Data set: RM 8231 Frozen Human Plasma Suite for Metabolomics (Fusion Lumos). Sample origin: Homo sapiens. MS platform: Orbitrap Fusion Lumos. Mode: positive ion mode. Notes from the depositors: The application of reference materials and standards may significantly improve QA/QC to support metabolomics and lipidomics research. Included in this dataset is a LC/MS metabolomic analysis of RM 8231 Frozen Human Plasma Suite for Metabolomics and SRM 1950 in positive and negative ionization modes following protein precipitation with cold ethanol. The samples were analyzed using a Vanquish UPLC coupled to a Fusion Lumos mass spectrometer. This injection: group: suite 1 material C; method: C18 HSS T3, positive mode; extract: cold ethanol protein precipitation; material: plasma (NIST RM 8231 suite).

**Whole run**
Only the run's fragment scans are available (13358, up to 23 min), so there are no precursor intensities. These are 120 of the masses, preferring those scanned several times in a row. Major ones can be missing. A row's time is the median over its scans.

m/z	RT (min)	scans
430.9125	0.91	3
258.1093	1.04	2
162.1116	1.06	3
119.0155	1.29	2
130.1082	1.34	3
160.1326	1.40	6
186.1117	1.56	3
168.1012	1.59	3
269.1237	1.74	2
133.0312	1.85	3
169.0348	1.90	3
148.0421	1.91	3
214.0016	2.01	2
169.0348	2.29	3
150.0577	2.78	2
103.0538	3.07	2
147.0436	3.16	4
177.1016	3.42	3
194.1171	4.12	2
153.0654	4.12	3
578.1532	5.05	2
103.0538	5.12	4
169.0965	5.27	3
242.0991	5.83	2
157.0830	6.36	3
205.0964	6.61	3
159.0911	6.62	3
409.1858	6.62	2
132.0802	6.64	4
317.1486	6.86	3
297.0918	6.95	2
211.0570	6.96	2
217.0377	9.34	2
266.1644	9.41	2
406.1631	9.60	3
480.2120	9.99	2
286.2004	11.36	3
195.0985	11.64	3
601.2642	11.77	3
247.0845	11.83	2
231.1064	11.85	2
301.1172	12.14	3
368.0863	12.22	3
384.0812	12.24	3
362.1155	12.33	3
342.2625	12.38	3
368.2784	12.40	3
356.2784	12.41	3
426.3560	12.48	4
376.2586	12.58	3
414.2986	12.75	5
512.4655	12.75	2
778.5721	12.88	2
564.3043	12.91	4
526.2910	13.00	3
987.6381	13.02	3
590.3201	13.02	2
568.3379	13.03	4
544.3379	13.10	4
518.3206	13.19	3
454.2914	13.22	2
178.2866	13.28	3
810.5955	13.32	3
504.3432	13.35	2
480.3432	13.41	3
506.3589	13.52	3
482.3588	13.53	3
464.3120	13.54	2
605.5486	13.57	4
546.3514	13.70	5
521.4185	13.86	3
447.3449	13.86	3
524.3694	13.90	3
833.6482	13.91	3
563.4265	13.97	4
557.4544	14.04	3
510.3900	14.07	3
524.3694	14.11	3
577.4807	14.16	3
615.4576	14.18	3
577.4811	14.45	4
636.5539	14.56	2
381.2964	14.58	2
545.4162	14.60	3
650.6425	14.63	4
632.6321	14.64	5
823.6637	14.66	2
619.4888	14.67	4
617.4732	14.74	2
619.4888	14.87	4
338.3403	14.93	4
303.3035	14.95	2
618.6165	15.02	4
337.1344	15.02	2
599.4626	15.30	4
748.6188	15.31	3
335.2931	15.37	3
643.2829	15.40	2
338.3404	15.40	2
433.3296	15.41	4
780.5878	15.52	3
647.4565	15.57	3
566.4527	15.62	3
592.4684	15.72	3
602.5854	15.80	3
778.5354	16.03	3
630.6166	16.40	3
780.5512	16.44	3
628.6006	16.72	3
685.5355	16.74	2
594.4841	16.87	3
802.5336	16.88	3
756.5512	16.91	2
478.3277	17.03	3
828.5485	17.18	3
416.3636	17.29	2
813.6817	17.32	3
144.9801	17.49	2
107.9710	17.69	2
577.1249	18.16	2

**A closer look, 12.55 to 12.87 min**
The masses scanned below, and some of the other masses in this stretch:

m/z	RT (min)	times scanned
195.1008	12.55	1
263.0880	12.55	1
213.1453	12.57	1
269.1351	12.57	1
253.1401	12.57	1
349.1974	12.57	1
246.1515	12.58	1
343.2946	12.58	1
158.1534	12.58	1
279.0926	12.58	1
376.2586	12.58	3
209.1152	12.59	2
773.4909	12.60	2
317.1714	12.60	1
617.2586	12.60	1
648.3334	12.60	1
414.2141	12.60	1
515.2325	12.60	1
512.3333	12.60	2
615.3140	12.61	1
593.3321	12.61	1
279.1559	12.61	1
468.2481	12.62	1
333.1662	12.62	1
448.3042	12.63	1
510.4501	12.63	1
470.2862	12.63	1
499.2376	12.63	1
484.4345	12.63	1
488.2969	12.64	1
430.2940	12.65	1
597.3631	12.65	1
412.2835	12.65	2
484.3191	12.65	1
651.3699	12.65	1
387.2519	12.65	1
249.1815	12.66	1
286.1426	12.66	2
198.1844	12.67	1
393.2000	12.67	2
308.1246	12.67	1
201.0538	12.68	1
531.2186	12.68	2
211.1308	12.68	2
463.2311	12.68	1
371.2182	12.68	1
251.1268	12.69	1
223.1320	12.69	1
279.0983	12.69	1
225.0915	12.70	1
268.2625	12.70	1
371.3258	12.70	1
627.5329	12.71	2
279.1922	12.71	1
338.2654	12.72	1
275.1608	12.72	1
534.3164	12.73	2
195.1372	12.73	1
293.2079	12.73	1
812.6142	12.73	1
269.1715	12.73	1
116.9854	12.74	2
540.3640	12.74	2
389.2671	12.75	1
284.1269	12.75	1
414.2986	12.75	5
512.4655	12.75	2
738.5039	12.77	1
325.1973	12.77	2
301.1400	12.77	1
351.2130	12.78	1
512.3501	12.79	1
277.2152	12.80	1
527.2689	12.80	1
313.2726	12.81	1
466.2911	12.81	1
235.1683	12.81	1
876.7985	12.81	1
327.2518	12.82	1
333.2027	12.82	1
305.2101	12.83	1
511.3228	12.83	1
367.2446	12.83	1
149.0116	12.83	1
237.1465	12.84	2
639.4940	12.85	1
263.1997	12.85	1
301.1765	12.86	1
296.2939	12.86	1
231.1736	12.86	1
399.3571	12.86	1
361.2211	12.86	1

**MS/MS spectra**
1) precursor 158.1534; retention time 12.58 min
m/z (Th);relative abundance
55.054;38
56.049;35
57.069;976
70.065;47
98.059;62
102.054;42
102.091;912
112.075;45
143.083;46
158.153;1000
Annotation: Likely formula C9H19NO ([M+H]+, ion C9H20NO+).
Assigned peaks:
- 57.069: C4H9+
- 70.065: C4H8N+
- 102.091: C5H12NO+
- 158.153: precursor

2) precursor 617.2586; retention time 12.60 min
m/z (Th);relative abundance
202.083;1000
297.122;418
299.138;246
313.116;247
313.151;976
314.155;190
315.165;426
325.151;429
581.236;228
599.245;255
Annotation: Likely formula C33H36N4O8 ([M+H]+, ion C33H37N4O8+). Likely class: Tetrapyrroles and derivatives.
Assigned peaks:
- 297.122: C17H17N2O3+
- 299.138: C17H19N2O3+
- 313.116: C17H17N2O4+
- 315.165: C13H23N4O5+
- 325.151: C16H23NO6+•
- 581.236: C33H33N4O6+
- 599.245: C33H35N4O7+

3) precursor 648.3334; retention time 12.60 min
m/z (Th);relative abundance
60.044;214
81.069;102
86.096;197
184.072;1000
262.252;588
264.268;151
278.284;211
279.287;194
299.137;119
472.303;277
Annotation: Low-mass fragments fit 86.096 C5H12N+, 81.069 C6H9+, 60.044 C2H6NO+. Tentative formulas, best first: C32H51NNaO11+, score 0.12. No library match.

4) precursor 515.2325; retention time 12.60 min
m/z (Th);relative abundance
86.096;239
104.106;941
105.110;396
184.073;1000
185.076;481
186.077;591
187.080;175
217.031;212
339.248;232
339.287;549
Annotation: Low-mass fragments fit 104.106 C5H14NO+, 86.096 C5H12N+. Commonly read as 104.106 (choline), though other structures fit. Formula: undetermined. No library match.

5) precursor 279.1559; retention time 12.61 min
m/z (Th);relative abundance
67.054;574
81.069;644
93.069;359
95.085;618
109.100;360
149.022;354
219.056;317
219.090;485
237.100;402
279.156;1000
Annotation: The ion is C14H24NaO4+. This ion alone may not settle the call.
Assigned peaks:
- 67.054: C5H7+
- 81.069: C6H9+
- 93.069: C7H9+
- 95.085: C7H11+
- 109.100: C8H13+
- 279.156: precursor

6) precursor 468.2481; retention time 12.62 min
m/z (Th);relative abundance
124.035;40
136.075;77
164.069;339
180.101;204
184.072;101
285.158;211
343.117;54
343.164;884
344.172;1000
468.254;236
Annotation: Tentative formulas, best first: C26H34N3O5+, score 0.83. Top candidate: [M+H]+ of C26H33N3O5. Assuming C26H34N3O5+: fragments: 343.164 C19H23N2O4+, 285.158 C17H21N2O2+, 180.101 C10H14NO2+, 164.069 C9H10NO2+, 136.075 C8H10NO+. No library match.

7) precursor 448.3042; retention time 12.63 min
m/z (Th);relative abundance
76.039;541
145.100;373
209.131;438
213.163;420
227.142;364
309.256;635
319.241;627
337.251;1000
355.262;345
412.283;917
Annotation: [M+H-H2O]+ of glycocholic acid (C26H43NO6); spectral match. CC(CCC(O)=NCC(=O)O)C1CCC2C3C(O)CC4CC(O)CCC4(C)C3CC(O)C12C Isomers are not excluded. Class: Steroids and steroid derivatives.
Assigned peaks:
- 76.039: C2H6NO2+
- 145.100: C11H13+
- 209.131: C16H17+
- 213.163: C16H21+
- 227.142: C16H19O+
- 309.256: C23H33+
- 319.241: C24H31+
- 337.251: C24H33O+
- 355.262: C24H35O2+
- 412.283: C26H38NO3+

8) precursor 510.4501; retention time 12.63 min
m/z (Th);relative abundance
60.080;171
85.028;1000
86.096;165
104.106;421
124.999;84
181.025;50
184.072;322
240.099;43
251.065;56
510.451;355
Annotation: acylcarnitine; CAR 24:1; C31H59NO4; [M+H]+. The chain is known only by its carbons and double bonds.
Assigned peaks:
- 60.080: C3H10N+
- 85.028: C4H5O2+
- 86.096: C5H12N+
- 104.106: C5H14NO+
- 510.451: precursor

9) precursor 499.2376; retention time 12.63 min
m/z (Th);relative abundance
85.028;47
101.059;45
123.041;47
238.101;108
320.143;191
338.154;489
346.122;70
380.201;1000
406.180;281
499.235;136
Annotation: The ion is C31H32FN2O3+. Likely class: Pyrroles.
Assigned peaks:
- 85.028: C4H5O2+
- 101.059: C5H9O2+
- 238.101: C16H13FN+
- 320.143: C21H19FNO+
- 338.154: C21H21FNO2+
- 346.122: C22H17FNO2+
- 406.180: C28H23FN2+•
- 499.235: precursor

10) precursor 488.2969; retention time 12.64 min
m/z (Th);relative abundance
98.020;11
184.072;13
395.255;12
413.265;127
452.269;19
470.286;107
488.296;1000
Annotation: [M+Na]+ of glycocholic acid (C26H43NO6); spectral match. CC(CCC(O)=NCC(=O)O)C1CCC2C3C(O)CC4CC(O)CCC4(C)C3CC(O)C12C A positional isomer or stereoisomer could give the same spectrum. (Lipids and lipid-like molecules / Steroids and steroid derivatives).
Assigned peaks:
- 98.020: C2H5NNaO2+
- 395.255: C26H35O3+
- 470.286: C26H41NNaO5+
- 488.296: precursor

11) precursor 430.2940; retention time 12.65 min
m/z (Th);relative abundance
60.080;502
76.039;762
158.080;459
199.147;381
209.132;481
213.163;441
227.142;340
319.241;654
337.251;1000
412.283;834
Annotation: Elutes with scan 7, and together they fit one molecule, C26H43NO6, as [M+H-H2O]+ there and [M+H-2H2O]+ here. That would make the ion C26H40NO4+.
Assigned peaks:
- 60.080: C3H10N+
- 76.039: C2H6NO2+
- 158.080: C7H12NO3+
- 199.147: C15H19+
- 209.132: C16H17+
- 213.163: C16H21+
- 227.142: C16H19O+
- 319.241: C24H31+
- 337.251: C24H33O+
- 412.283: C26H38NO3+

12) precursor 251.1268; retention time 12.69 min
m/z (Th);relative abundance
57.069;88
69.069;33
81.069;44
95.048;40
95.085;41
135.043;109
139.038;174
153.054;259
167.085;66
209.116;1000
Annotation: Likely formula C14H18O4 ([M+H]+, ion C14H19O4+).
Assigned peaks:
- 57.069: C4H9+
- 81.069: C6H9+
- 95.048: C6H7O+
- 95.085: C7H11+
- 135.043: C8H7O2+
- 139.038: C7H7O3+
- 153.054: C8H9O3+
- 167.085: C13H11+
- 209.116: C12H17O3+

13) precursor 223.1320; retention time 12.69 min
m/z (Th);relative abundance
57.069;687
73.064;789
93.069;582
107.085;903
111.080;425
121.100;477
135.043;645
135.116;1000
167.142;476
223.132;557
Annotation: The ion is C13H19O3+.
Assigned peaks:
- 57.069: C4H9+
- 73.064: C4H9O+
- 93.069: C7H9+
- 107.085: C8H11+
- 111.080: C7H11O+
- 121.100: C9H13+
- 135.043: C8H7O2+
- 135.116: C10H15+
- 167.142: C11H19O+
- 223.132: precursor

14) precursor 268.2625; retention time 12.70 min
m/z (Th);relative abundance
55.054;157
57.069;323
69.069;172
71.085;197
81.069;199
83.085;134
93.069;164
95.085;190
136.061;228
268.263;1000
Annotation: The ion is C17H34NO+.
Assigned peaks:
- 55.054: C4H7+
- 57.069: C4H9+
- 69.069: C5H9+
- 71.085: C5H11+
- 81.069: C6H9+
- 83.085: C6H11+
- 93.069: C7H9+
- 95.085: C7H11+
- 268.263: precursor

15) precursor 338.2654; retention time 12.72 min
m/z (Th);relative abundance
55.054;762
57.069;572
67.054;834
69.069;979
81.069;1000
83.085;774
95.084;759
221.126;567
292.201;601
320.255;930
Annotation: Low-mass fragments fit 95.084 C7H11+, 83.085 C6H11+, 81.069 C6H9+, 69.069 C5H9+, 67.054 C5H7+, 57.069 C4H9+, 55.054 C4H7+. Formula: undetermined. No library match.

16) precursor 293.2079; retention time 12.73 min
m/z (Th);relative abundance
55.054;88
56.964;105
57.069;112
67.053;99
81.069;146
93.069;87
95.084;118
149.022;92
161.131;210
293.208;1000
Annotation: Low-mass fragments fit 161.131 C12H17+, 95.084 C7H11+, 93.069 C7H9+, 81.069 C6H9+, 67.053 C5H7+, 57.069 C4H9+, 55.054 C4H7+. Tentative formulas, best first: C16H30NaO3+, score 0.16. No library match.

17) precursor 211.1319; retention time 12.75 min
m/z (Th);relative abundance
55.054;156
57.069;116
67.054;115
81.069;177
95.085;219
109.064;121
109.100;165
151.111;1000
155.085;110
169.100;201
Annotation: The ion is C12H19O3+.
Assigned peaks:
- 55.054: C4H7+
- 57.069: C4H9+
- 67.054: C5H7+
- 81.069: C6H9+
- 95.085: C7H11+
- 109.064: C7H9O+
- 109.100: C8H13+
- 151.111: C10H15O+

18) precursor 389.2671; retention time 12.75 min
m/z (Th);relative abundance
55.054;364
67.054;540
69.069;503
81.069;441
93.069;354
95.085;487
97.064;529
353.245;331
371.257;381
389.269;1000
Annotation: The ion is C24H37O4+.
Chance of each structure for C24H36O4 [M+H]+:
- 7alpha-hydroxy-3-oxochol-4-en-24-oate, CC(CCC(=O)O)C1CCC2C3C(O)CC4=CC(=O)CCC4(C)C3CCC12C (7%)
- 6beta-Hydroxy-3-oxochol-4-en-24-oic Acid, CC(CCC(=O)O)C1CCC2C3CC(O)C4=CC(=O)CCC4(C)C3CCC12C (3%)
- something else (90%)
Assigned peaks:
- 55.054: C4H7+
- 67.054: C5H7+
- 69.069: C5H9+
- 81.069: C6H9+
- 93.069: C7H9+
- 95.085: C7H11+
- 97.064: C6H9O+
- 353.245: C24H33O2+
- 371.257: C24H35O3+
- 389.269: precursor

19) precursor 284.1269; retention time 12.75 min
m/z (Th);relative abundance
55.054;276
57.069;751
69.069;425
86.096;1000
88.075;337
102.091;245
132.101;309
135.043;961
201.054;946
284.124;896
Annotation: Ion formula probably C17H18NO3+.
Assigned peaks:
- 55.054: C4H7+
- 57.069: C4H9+
- 69.069: C5H9+
- 86.096: C5H12N+
- 88.075: C4H10NO+
- 102.091: C5H12NO+
- 135.043: C8H7O2+
- 201.054: C12H9O3+
- 284.124: precursor

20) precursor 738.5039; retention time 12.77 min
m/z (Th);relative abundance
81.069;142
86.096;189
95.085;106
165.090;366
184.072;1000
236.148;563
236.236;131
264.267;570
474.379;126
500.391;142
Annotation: Ion formula probably C41H73NO8P+. Likely class: Glycerophospholipids.
Assigned peaks:
- 81.069: C6H9+
- 86.096: C5H12N+
- 95.085: C7H11+
- 165.090: C10H13O2+
- 184.072: C5H15NO4P+
- 236.148: C10H22NO5+
- 236.236: C16H30N+
- 264.267: C18H34N+

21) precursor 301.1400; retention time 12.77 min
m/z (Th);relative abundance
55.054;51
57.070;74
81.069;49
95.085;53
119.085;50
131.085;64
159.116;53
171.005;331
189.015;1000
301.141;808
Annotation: Likely MEHP, CCCCC(CC)COC(=O)c1ccccc1C(=O)O or a close isomer (C16H22O4, [M+Na]+). Likely class: Benzene and substituted derivatives.
Chance of each structure for C16H22O4 [M+Na]+:
- MEHP, CCCCC(CC)COC(=O)c1ccccc1C(=O)O (40%)
- Octyl hydrogen phthalate, CCCCCCCCOC(=O)c1ccccc1C(=O)O (3%)
- Dibutyl phthalate, CCCCOC(=O)c1ccccc1C(=O)OCCCC (3%)
- something else (54%)
Assigned peaks:
- 55.054: C4H7+
- 57.070: C4H9+
- 81.069: C6H9+
- 95.085: C7H11+
- 119.085: C9H11+
- 131.085: C10H11+
- 159.116: C12H15+
- 189.015: C8H6NaO4+
- 301.141: precursor

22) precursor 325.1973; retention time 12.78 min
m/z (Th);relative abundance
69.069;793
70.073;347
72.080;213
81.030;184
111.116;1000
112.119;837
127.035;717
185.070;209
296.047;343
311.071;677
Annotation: Likely formula C16H30O5 ([M+Na]+, ion C16H30NaO5+).

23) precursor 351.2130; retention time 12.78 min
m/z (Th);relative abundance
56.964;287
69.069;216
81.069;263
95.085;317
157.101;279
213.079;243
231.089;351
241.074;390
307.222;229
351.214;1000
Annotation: Ion formula probably C20H31O5+.

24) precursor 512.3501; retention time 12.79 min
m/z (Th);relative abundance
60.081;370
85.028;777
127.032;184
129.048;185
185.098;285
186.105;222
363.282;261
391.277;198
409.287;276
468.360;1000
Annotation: Likely formula C27H50N3O4S ([M]+, ion C27H50N3O4S+).
Chance of each structure for C27H50N3O4S [M]+:
- CCCCCCCCCCCCCCCCC(Sc1ncc(CC(C(=O)O)[N+](C)(C)C)[nH]1)C(=O)O (in silico) (17%)
- something else (83%)
Assigned peaks:
- 60.081: C3H10N+
- 85.028: C4H5O2+
- 127.032: C5H7N2S+
- 129.048: C5H9N2S+
- 185.098: C10H17OS+
- 186.105: C8H16N3S+
- 468.360: C26H50N3O2S+

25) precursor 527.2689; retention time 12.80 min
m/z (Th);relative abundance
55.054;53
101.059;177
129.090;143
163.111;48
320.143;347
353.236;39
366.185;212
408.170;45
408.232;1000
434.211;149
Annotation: Likely formula C33H35FN2O3 ([M+H]+, ion C33H36FN2O3+). Likely class: Pyrroles.
Chance of each structure for C33H35FN2O3 [M+H]+:
- CCOC(=O)CCCCn1c(-c2ccc(F)cc2)c(-c2ccccc2)c(C(=O)Nc2ccccc2)c1C(C)C (in silico) (22%)
- something else (78%)
Assigned peaks:
- 55.054: C4H7+
- 101.059: C5H9O2+
- 129.090: C7H13O2+
- 320.143: C21H19FNO+
- 366.185: C23H25FNO2+
- 408.232: C26H31FNO2+
- 434.211: C27H29FNO3+

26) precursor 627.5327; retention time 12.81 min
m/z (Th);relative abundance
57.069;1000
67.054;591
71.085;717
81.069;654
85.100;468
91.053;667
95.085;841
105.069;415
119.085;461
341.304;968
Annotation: Ion formula probably C41H71O4+.
Assigned peaks:
- 57.069: C4H9+
- 67.054: C5H7+
- 71.085: C5H11+
- 81.069: C6H9+
- 85.100: C6H13+
- 91.053: C7H7+
- 95.085: C7H11+
- 105.069: C8H9+
- 119.085: C9H11+

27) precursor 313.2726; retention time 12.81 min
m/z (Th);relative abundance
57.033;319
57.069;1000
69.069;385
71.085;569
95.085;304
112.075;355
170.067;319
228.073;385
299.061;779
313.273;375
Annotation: Tentatively the lipid MG 16:0 (C19H38O4, [M+H-H2O]+).
Assigned peaks:
- 57.033: C3H5O+
- 57.069: C4H9+
- 69.069: C5H9+
- 71.085: C5H11+
- 95.085: C7H11+
- 313.273: precursor

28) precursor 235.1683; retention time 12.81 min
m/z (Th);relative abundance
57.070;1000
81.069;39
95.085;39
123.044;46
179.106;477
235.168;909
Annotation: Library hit: 3,5-Ditert-butyl-4-hydroxybenzaldehyde; C15H22O2; [M+H]+; CC(C)(C)c1cc(C=O)cc(C(C)(C)C)c1O. The spectrum does not separate it from Petasol (C=C(C)C1CC2(C)C(=CC1=O)CCC(O)C2C). Compound class: Organic oxygen compounds > Organooxygen compounds.
Assigned peaks:
- 57.070: C4H9+
- 123.044: C7H7O2+
- 179.106: C11H15O2+
- 235.168: precursor

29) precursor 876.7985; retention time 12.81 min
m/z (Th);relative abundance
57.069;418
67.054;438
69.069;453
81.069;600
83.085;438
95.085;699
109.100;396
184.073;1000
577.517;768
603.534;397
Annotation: Precursor ion composition C55H106NO6+; no structure assigned.
Assigned peaks:
- 57.069: C4H9+
- 67.054: C5H7+
- 69.069: C5H9+
- 81.069: C6H9+
- 83.085: C6H11+
- 95.085: C7H11+
- 109.100: C8H13+

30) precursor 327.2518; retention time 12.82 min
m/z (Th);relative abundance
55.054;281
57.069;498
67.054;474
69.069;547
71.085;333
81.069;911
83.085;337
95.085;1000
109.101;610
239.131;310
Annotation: The ion is C19H35O4+.
Assigned peaks:
- 55.054: C4H7+
- 57.069: C4H9+
- 67.054: C5H7+
- 69.069: C5H9+
- 71.085: C5H11+
- 81.069: C6H9+
- 83.085: C6H11+
- 95.085: C7H11+
- 109.101: C8H13+

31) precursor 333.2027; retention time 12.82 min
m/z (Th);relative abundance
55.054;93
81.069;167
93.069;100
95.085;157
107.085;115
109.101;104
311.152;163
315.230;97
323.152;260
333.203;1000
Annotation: Ion formula probably C18H30NaO4+. This spectrum alone may not be enough to confirm it.
Assigned peaks:
- 55.054: C4H7+
- 81.069: C6H9+
- 93.069: C7H9+
- 95.085: C7H11+
- 107.085: C8H11+
- 109.101: C8H13+
- 333.203: precursor

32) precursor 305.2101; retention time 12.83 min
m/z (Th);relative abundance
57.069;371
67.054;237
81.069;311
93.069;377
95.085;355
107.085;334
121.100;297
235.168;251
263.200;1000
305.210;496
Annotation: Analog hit: FA 18:4 | [M+H]+ | delta +27.9949 | +CO. (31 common, 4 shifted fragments) Formula C19H28O3, [M+H]+. The link is tentative.
Assigned peaks:
- 57.069: C4H9+
- 67.054: C5H7+
- 81.069: C6H9+
- 93.069: C7H9+
- 95.085: C7H11+
- 107.085: C8H11+
- 121.100: C9H13+
- 305.210: precursor

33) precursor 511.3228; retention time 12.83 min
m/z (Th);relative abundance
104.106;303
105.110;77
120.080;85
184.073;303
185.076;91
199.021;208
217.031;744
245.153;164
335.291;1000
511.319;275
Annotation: Losses from the precursor: C6H8O6 to 335.291. Low-mass fragments fit 120.080 C8H10N+, 104.106 C5H14NO+. Commonly read as 104.106 (choline), though other structures fit. Formula: undetermined. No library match.

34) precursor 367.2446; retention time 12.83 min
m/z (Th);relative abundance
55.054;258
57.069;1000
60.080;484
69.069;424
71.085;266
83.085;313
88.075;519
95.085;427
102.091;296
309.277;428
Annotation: Low-mass fragments fit 102.091 C5H12NO+, 95.085 C7H11+, 88.075 C4H10NO+, 83.085 C6H11+, 71.085 C5H11+, 69.069 C5H9+, 60.080 C3H10N+, 57.069 C4H9+, 55.054 C4H7+. Formula: undetermined. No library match.

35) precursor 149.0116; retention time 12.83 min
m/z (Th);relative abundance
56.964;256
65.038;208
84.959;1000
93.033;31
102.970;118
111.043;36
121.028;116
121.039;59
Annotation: Likely calcium adduct ion: CaC3H9O4+. This scan alone may not settle the call.

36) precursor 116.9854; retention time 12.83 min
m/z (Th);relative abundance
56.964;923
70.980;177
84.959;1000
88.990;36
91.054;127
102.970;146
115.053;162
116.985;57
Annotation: Likely inorganic or metal-containing ion.

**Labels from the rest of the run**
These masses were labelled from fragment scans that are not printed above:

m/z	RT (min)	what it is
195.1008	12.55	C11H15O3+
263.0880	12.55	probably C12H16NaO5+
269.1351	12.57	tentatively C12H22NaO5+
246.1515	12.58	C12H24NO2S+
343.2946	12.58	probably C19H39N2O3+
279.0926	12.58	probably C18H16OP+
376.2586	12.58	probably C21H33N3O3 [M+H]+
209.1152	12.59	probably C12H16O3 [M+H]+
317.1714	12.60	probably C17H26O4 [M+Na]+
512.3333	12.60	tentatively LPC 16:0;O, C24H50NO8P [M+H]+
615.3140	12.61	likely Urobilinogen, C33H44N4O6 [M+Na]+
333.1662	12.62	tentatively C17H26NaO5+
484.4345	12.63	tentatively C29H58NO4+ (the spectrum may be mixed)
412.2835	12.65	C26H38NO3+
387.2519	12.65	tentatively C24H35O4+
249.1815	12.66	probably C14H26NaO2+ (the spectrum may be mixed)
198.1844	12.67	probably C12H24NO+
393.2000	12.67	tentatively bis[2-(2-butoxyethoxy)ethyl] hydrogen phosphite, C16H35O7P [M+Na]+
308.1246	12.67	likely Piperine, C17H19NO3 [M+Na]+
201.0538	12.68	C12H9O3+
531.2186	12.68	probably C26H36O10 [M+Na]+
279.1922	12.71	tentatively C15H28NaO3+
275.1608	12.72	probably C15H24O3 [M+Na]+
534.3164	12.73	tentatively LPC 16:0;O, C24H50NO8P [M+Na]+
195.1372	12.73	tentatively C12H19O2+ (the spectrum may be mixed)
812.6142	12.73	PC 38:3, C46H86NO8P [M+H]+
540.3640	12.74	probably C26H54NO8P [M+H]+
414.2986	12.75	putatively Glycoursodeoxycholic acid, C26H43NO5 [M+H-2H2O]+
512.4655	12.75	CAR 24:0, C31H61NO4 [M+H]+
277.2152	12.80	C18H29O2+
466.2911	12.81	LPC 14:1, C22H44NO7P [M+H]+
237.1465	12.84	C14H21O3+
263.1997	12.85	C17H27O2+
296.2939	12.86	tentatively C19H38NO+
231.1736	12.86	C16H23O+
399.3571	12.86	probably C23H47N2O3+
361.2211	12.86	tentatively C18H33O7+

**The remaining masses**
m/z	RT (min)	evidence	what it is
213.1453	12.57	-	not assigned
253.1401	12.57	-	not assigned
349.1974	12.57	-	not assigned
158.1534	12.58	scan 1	probably C9H19NO [M+H]+
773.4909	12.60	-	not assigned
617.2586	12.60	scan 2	probably C33H36N4O8 [M+H]+
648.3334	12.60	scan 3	not assigned
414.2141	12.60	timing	probably [M+K]+ of the molecule that gives 376.2586 (C21H33N3O3)
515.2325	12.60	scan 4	not assigned
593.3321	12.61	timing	probably [M+H]+ of the molecule that gives 615.3140 (likely Urobilinogen)
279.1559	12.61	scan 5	probably C14H24NaO4+
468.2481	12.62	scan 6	not assigned
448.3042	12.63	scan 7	putatively glycocholic acid, C26H43NO6 [M+H-H2O]+
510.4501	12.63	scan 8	CAR 24:1, C31H59NO4 [M+H]+
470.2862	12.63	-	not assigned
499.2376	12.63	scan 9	C31H32FN2O3+
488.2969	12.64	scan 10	putatively glycocholic acid, C26H43NO6 [M+Na]+
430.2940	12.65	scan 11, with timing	probably [M+H-2H2O]+ of the molecule that gives 448.3042 (putatively glycocholic acid)
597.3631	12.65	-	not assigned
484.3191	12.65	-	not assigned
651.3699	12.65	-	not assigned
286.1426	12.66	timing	probably [M+H]+ of the molecule that gives 308.1246 (likely Piperine)
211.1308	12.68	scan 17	C12H19O3+
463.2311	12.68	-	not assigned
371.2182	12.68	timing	probably [M+H]+ of the molecule that gives 393.2000 (C16H35O7P)
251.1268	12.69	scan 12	probably C14H18O4 [M+H]+
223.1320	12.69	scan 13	C13H19O3+
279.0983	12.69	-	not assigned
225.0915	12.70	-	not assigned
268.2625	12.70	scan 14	C17H34NO+
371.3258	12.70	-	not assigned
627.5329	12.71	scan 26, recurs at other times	tentatively C41H71O4+ (perhaps background, or a peak's tail)
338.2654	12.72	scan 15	not assigned
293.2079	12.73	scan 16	not assigned
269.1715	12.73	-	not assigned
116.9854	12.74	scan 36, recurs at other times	probably an inorganic or metal-containing ion (perhaps background, or a peak's tail)
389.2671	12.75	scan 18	C24H37O4+
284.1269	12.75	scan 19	tentatively C17H18NO3+
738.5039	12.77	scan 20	tentatively C41H73NO8P+
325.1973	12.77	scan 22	probably C16H30O5 [M+Na]+
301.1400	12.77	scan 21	likely MEHP or an isomer, C16H22O4 [M+Na]+, usually a lab contaminant
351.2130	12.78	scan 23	tentatively C20H31O5+
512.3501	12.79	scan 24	probably C27H50N3O4S [M]+
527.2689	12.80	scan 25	probably C33H35FN2O3 [M+H]+
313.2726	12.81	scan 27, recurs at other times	tentatively MG 16:0, C19H38O4 [M+H-H2O]+ (perhaps background, or a peak's tail)
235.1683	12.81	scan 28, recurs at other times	putatively 3,5-Ditert-butyl-4-hydroxybenzaldehyde or an isomer, C15H22O2 [M+H]+, usually a lab contaminant (perhaps background, or a peak's tail)
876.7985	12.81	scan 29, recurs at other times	C55H106NO6+ (perhaps background, or a peak's tail)
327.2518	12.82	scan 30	C19H35O4+
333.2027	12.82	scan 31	tentatively C18H30NaO4+
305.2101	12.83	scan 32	probably C19H28O3 [M+H]+
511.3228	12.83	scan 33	not assigned
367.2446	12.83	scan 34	not assigned
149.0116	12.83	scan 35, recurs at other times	probably a calcium adduct ion (perhaps background, or a peak's tail)
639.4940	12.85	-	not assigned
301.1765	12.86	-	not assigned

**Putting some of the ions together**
- At 12.58 min, 2 masses probably come from one molecule, C21H33N3O3: 376.2586 [M+H]+ and 414.2141 [M+K]+.
- At 12.61 min, 2 masses probably come from one molecule, likely Urobilinogen (C33H44N4O6): 615.3140 [M+Na]+ and 593.3321 [M+H]+.
- At 12.63 min, 2 masses probably come from one molecule, putatively glycocholic acid (C26H43NO6): 448.3042 [M+H-H2O]+ and 430.2940 [M+H-2H2O]+.
- At 12.67 min, 2 masses probably come from one molecule, tentatively bis[2-(2-butoxyethoxy)ethyl] hydrogen phosphite (C16H35O7P): 393.2000 [M+Na]+ and 371.2182 [M+H]+.
- At 12.67 min, 2 masses probably come from one molecule, likely Piperine (C17H19NO3): 308.1246 [M+Na]+ and 286.1426 [M+H]+.